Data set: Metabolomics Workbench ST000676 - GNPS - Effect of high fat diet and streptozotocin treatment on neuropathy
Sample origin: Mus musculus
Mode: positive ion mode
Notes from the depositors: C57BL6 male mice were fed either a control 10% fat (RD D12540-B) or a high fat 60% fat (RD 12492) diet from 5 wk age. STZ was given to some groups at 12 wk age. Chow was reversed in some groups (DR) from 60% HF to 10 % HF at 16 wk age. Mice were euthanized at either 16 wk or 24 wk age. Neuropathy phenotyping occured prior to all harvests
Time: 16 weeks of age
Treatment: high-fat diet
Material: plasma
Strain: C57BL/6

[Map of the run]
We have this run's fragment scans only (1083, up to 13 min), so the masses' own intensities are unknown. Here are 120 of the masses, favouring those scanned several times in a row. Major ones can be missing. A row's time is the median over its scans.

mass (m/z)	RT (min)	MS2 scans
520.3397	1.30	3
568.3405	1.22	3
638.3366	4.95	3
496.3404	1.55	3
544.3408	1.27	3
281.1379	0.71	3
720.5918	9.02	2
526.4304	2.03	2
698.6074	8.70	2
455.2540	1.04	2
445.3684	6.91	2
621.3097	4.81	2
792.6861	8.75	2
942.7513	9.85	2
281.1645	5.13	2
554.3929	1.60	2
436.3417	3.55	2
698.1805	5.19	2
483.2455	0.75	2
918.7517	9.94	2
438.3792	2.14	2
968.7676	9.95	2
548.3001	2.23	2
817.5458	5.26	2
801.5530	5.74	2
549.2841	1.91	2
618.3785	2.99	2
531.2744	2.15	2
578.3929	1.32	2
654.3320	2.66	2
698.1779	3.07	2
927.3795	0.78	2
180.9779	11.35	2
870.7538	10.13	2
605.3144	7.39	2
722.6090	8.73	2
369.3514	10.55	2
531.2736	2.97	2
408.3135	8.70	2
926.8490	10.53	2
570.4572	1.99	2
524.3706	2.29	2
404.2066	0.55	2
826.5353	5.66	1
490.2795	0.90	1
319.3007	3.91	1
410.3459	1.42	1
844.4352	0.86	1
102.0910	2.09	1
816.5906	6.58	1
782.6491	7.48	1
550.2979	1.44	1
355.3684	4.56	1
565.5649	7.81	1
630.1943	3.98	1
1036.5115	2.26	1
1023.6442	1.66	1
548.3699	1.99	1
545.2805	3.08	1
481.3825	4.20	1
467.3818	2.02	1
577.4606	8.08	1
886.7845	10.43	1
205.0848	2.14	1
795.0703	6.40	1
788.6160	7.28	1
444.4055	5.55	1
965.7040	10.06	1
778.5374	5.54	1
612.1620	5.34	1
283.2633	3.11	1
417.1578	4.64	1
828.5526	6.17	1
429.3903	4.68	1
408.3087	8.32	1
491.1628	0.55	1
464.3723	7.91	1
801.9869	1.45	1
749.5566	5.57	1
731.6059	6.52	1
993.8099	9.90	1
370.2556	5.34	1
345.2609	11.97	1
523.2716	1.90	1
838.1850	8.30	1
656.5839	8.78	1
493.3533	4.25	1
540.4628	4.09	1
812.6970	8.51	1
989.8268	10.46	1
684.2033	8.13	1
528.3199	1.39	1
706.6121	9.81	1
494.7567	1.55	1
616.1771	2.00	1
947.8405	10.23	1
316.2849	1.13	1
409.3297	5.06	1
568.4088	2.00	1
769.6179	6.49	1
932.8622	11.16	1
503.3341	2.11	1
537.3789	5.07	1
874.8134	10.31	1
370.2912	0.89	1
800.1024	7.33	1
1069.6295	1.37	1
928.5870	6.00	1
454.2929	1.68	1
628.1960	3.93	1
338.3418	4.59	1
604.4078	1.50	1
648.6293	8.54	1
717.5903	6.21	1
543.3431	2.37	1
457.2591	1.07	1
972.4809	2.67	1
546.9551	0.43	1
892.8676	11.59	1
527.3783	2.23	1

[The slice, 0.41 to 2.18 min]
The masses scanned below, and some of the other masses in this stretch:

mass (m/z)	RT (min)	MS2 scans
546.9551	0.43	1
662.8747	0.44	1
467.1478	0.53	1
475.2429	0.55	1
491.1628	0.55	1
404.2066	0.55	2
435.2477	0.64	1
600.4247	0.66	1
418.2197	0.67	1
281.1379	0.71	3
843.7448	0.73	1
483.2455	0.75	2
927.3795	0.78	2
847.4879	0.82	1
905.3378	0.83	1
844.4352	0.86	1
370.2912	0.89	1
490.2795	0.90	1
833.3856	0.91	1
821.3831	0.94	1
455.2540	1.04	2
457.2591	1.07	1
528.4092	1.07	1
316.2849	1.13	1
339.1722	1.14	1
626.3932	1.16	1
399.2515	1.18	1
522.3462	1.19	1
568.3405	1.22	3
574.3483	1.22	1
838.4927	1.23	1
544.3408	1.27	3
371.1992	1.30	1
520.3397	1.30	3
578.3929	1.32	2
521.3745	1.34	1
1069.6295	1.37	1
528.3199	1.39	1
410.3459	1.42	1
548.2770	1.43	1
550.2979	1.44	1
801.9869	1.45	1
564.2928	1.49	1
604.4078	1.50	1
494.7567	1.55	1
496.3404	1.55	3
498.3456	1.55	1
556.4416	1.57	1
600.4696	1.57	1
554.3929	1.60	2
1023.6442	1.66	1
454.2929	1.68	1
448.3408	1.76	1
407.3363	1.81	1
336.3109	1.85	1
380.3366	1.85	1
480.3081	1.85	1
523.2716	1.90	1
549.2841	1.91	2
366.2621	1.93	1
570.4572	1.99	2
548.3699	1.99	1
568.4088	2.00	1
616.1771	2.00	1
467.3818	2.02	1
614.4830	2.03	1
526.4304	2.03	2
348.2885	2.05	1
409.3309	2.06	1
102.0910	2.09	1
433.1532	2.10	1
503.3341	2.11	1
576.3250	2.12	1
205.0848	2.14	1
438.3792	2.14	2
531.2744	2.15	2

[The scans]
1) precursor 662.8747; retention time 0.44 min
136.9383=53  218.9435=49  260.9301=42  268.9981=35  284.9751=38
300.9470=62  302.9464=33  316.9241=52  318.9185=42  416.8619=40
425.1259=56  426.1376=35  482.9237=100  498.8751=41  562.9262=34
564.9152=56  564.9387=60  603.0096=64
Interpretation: Likely inorganic or metal-containing ion.

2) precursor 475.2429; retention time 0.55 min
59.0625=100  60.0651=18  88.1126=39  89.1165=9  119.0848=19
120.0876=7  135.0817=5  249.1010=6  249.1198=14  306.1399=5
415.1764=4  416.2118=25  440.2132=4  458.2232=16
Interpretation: Fragments with one fitting formula: 119.0848 C9H11+, 88.1126 C5H14N+.

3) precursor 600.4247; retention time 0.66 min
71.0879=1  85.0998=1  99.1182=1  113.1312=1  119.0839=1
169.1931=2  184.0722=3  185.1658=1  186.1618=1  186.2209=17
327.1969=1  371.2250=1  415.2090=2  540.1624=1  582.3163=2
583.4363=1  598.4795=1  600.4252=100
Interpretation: Formula candidates: C36H58NO6+ 0.16.

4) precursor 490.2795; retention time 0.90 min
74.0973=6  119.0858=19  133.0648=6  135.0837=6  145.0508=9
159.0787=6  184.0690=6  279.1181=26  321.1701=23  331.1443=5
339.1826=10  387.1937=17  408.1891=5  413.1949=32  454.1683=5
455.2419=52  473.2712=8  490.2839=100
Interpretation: Precursor loses H2O + NH3 to 455.2419. Fragments with one fitting formula: 119.0858 C9H11+.

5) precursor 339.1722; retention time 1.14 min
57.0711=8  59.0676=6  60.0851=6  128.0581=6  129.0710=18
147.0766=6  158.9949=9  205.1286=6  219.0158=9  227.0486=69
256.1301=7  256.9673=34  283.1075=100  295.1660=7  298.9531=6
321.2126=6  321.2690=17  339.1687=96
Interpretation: Best ion formula, uncertain: C20H23N2O3+.

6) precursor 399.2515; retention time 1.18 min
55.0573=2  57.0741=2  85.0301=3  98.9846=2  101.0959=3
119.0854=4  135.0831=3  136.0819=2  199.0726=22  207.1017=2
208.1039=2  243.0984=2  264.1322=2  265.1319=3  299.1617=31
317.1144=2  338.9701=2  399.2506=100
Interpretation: [M+H]+ of C18H39O7P; best candidate, uncertain: Tri(butoxyethyl)phosphate, CCCCOCCOP(=O)(OCCOCCCC)OCCOCCCC. Likely class: Organic phosphoric acids and derivatives.
Structure candidates for C18H39O7P [M+H]+, most likely first: Tri(butoxyethyl)phosphate, CCCCOCCOP(=O)(OCCOCCCC)OCCOCCCC 0.64; tris[1-(2-methylpropoxy)ethyl] phosphate, CC(C)COC(C)OP(=O)(OC(C)OCC(C)C)OC(C)OCC(C)C 0.13; tris(1-propoxypropyl) phosphate, CCCOC(CC)OP(=O)(OC(CC)OCCC)OC(CC)OCCC 0.06; none of these 0.17
Assigned peaks: 399.2506 = precursor; 299.1617 = C12H28O6P+; 243.0984 = C8H20O6P+; 207.1017 = C12H15O3+; 199.0726 = C6H16O5P+; 119.0854 = C9H11+; 101.0959 = C6H13O+; 98.9846 = H4O4P+

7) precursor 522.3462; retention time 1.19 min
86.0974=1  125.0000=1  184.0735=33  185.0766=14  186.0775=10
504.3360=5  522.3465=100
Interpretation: Likely the lipid LPC 18:2 (C26H50NO7P, [M+H]+). The selected precursor is its M+2 isotope peak.

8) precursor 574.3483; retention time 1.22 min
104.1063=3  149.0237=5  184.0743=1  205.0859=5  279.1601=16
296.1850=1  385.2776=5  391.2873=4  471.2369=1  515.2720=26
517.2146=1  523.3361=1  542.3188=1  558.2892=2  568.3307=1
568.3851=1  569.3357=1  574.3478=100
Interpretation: Precursor loses C3H9N to 515.2720. Fragments with one fitting formula: 104.1063 C5H14NO+. Formula candidates: C31H48N3O7+ 0.10.

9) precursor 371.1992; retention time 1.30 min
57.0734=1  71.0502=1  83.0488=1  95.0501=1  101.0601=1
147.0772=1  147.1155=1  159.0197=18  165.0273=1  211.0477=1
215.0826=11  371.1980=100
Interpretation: Likely metal adduct ion.

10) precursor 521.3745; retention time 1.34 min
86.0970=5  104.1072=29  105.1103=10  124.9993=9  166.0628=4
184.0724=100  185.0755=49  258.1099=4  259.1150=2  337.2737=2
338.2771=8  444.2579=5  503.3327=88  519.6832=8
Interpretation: Fragments with one fitting formula: 104.1072 C5H14NO+, 86.0970 C5H12N+. Often a marker: 104.1072 (choline); isomers are possible.

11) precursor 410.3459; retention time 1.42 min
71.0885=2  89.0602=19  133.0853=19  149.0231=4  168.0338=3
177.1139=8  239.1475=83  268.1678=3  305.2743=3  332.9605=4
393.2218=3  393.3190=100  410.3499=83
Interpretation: Precursor loses NH3 to 393.3190. Fragments with one fitting formula: 89.0602 C4H9O2+. Often a marker: 89.0602 (polyethylene glycol unit); isomers are possible.

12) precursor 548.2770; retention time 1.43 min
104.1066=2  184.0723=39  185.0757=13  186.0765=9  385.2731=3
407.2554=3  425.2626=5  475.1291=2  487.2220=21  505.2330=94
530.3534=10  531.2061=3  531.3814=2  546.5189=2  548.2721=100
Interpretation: Tentatively the lipid LPE 22:6 (C27H44NO7P, [M+Na]+). This scan alone may not settle the call.
Assigned peaks: 548.2721 = precursor; 505.2330 = C25H39NaO7P+ loss of C2H5N; 487.2220 = C25H37NaO6P+ loss of C2H7NO

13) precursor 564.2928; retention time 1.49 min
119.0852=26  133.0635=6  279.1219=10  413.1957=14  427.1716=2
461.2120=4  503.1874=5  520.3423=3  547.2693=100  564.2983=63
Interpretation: Fragments with one fitting formula: 119.0852 C9H11+. Formula candidates: C25H46N3O9S+ 0.15.

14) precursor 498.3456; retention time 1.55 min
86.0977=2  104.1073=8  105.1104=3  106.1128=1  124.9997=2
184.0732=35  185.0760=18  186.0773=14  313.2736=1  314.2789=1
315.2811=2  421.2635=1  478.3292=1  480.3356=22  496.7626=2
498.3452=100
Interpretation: Best ion formula, uncertain: C24H51NO7P+. The selected precursor is its M+2 isotope peak.

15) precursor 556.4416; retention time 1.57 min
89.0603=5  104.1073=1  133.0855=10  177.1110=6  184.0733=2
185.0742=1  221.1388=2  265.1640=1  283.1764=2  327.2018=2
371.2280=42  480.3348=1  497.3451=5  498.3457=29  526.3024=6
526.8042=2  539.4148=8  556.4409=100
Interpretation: [M+NH4]+ of C28H58O9; a weak lead is Octaethylene glycol monododecyl ether, CCCCCCCCCCCCOCCOCCOCCOCCOCCOCCOCCOCCO or something close to it. Likely class: Organooxygen compounds.
Assigned peaks: 556.4409 = precursor; 539.4148 = C28H59O9+ loss of NH3; 371.2280 = C16H35O9+; 327.2018 = C14H31O8+; 221.1388 = C10H21O5+; 177.1110 = C8H17O4+; 133.0855 = C6H13O3+; 89.0603 = C4H9O2+

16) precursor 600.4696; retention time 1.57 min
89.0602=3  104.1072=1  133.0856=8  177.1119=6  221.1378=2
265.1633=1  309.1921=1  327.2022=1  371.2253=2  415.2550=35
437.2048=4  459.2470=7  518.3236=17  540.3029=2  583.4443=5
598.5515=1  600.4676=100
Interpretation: [M+NH4]+ of C30H62O10; a weak lead is Polidocanol, CCCCCCCCCCCCOCCOCCOCCOCCOCCOCCOCCOCCOCCO or something close to it. Likely class: Organooxygen compounds.
Assigned peaks: 600.4676 = precursor; 415.2550 = C18H39O10+; 371.2253 = C16H35O9+; 221.1378 = C10H21O5+; 177.1119 = C8H17O4+; 133.0856 = C6H13O3+; 89.0602 = C4H9O2+

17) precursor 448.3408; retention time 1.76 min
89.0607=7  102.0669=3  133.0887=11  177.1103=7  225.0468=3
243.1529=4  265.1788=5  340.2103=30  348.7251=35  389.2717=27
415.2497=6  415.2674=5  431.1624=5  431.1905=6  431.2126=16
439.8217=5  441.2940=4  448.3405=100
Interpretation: Best ion formula, uncertain: C25H47NNaO4+. Another ion of the same compound would help confirm this.

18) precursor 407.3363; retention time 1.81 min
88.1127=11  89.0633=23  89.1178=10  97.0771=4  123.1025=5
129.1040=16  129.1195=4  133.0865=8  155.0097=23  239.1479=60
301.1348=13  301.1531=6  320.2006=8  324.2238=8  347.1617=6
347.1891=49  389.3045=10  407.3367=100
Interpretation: Fragments with one fitting formula: 133.0865 C6H13O3+, 88.1127 C5H14N+.

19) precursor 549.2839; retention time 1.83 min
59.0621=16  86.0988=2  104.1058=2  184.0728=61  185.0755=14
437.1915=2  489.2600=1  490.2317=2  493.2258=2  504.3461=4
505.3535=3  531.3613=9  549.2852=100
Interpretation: Formula candidates: C27H42N4O6P+ 0.14.

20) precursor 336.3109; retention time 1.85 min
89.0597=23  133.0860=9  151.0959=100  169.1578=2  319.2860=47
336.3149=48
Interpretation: [M+NH4]+ of C18H38O4; probably Triethylene Glycol Monododecyl Ether, CCCCCCCCCCCCOCCOCCOCCO or a near isomer.
Assigned peaks: 151.0959 = C6H15O4+

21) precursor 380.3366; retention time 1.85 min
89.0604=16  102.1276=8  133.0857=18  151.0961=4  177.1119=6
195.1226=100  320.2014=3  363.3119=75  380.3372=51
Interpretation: [M+NH4]+ of C20H42O5; probably 3,6,9,12-Tetraoxatetracosan-1-ol, CCCCCCCCCCCCOCCOCCOCCOCCO or a near isomer. Likely class: Organooxygen compounds.
Assigned peaks: 380.3372 = precursor; 195.1226 = C8H19O5+

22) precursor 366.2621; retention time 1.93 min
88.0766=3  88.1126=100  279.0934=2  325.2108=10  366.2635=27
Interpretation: Best ion formula, uncertain: C21H36NO4+.
Assigned peaks: 366.2635 = precursor; 88.1126 = C5H14N+

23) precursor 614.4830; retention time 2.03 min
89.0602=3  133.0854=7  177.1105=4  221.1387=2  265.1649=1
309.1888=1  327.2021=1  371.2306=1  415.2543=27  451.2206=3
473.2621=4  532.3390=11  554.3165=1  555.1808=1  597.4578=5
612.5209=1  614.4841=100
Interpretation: C31H68NO10+; most likely C31H64O10 as [M+NH4]+. No structure assigned.
Structure candidates for C31H64O10 [M+NH4]+, most likely first: CCCCCCCCCCCCCOCCOCCOCCOCCOCCOCCOCCOCCOCCO 0.17; CC(C)CCCCCCCCCCOCCOCCOCCOCCOCCOCCOCCOCCOCCO 0.07; CCCCCCCCCCCC(C)OCCOCCOCCOCCOCCOCCOCCOCCOCCO (in silico) 0.06; none of these 0.70
Assigned peaks: 614.4841 = precursor; 597.4578 = C31H65O10+ loss of NH3; 415.2543 = C18H39O10+; 221.1387 = C10H21O5+; 133.0854 = C6H13O3+; 89.0602 = C4H9O2+

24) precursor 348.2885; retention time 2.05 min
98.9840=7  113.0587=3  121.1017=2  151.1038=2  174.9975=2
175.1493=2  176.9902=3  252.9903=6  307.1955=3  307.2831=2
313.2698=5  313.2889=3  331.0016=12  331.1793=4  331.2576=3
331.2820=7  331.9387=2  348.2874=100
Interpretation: Best ion formula, uncertain: C22H38NO2+.

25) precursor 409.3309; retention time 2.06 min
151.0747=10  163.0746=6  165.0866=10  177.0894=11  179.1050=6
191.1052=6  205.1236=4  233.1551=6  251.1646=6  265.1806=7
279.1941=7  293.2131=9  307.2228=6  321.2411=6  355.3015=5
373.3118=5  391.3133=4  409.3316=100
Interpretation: Best ion formula, uncertain: C25H45O4+. This scan alone may not settle the call.

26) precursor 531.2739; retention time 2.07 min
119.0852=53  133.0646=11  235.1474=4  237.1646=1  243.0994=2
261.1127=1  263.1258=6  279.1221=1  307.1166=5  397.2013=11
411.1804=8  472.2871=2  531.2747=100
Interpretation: Best ion formula, uncertain: C33H39O6+. Another ion of the same compound would help confirm this.
Assigned peaks: 531.2747 = precursor; 411.1804 = C24H27O6+; 397.2013 = C24H29O5+; 307.1166 = C16H19O6+; 263.1258 = C15H19O4+; 235.1474 = C18H19+; 133.0646 = C9H9O+; 119.0852 = C9H11+

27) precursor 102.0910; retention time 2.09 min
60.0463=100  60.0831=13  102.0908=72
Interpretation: Best ion formula, uncertain: C5H12NO+.

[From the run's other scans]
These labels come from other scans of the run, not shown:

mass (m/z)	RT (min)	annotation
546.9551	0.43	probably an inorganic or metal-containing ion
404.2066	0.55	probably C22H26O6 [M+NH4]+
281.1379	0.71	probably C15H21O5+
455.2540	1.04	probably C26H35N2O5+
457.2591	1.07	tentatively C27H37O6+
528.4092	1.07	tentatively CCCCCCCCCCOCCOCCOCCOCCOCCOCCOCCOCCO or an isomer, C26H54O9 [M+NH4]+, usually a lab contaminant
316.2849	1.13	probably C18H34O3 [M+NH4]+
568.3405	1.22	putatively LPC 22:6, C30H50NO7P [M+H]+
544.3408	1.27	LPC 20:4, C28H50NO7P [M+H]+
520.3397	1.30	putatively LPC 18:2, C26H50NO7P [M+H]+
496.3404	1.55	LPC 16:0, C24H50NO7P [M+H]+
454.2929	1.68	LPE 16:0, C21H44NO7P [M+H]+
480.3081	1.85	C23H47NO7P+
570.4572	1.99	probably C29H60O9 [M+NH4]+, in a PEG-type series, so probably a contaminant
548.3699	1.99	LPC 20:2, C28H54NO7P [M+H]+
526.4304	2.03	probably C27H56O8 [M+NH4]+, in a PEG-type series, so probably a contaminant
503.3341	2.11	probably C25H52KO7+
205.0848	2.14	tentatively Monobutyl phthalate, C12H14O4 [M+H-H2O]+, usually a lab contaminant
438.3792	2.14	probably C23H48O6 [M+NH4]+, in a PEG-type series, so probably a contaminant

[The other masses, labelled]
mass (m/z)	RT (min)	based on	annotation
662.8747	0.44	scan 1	probably an inorganic or metal-containing ion
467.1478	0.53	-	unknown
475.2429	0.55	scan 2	unknown
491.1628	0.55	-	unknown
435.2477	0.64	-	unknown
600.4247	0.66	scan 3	unknown
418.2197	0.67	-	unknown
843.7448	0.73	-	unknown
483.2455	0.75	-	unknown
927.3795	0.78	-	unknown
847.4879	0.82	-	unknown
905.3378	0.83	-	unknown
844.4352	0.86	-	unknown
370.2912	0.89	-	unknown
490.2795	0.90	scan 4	unknown
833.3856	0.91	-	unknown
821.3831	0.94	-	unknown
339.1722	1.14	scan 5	tentatively C20H23N2O3+
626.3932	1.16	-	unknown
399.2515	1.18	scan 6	tentatively Tri(butoxyethyl)phosphate, C18H39O7P [M+H]+, usually a lab contaminant
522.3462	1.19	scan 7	perhaps an isotope peak of C26H51NO7P+
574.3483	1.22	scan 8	unknown
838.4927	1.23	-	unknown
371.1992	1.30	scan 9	probably a metal adduct ion
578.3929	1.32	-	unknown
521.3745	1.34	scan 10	unknown
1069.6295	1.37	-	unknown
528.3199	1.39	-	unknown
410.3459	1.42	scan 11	unknown
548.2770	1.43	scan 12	tentatively LPE 22:6, C27H44NO7P [M+Na]+
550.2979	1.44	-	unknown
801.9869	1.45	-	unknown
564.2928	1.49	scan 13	unknown
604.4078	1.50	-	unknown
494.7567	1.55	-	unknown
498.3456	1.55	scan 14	perhaps an isotope peak of C24H51NO7P+
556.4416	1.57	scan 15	tentatively Octaethylene glycol monododecyl ether or an isomer, C28H58O9 [M+NH4]+, usually a lab contaminant
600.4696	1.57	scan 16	tentatively Polidocanol or an isomer, C30H62O10 [M+NH4]+, usually a lab contaminant
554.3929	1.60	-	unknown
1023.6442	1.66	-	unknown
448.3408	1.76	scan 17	tentatively C25H47NNaO4+
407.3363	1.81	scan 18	unknown
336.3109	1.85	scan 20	likely Triethylene Glycol Monododecyl Ether or an isomer, C18H38O4 [M+NH4]+, usually a lab contaminant
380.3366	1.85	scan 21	likely 3,6,9,12-Tetraoxatetracosan-1-ol or an isomer, C20H42O5 [M+NH4]+, usually a lab contaminant
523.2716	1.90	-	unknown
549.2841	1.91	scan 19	unknown
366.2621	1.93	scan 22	tentatively C21H36NO4+
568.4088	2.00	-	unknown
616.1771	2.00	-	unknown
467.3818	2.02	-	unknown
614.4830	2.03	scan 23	probably C31H64O10 [M+NH4]+, in a PEG-type series, so probably a contaminant
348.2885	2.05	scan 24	tentatively C22H38NO2+
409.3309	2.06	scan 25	tentatively C25H45O4+
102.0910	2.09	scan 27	tentatively C5H12NO+
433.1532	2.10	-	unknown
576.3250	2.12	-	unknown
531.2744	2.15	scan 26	tentatively C33H39O6+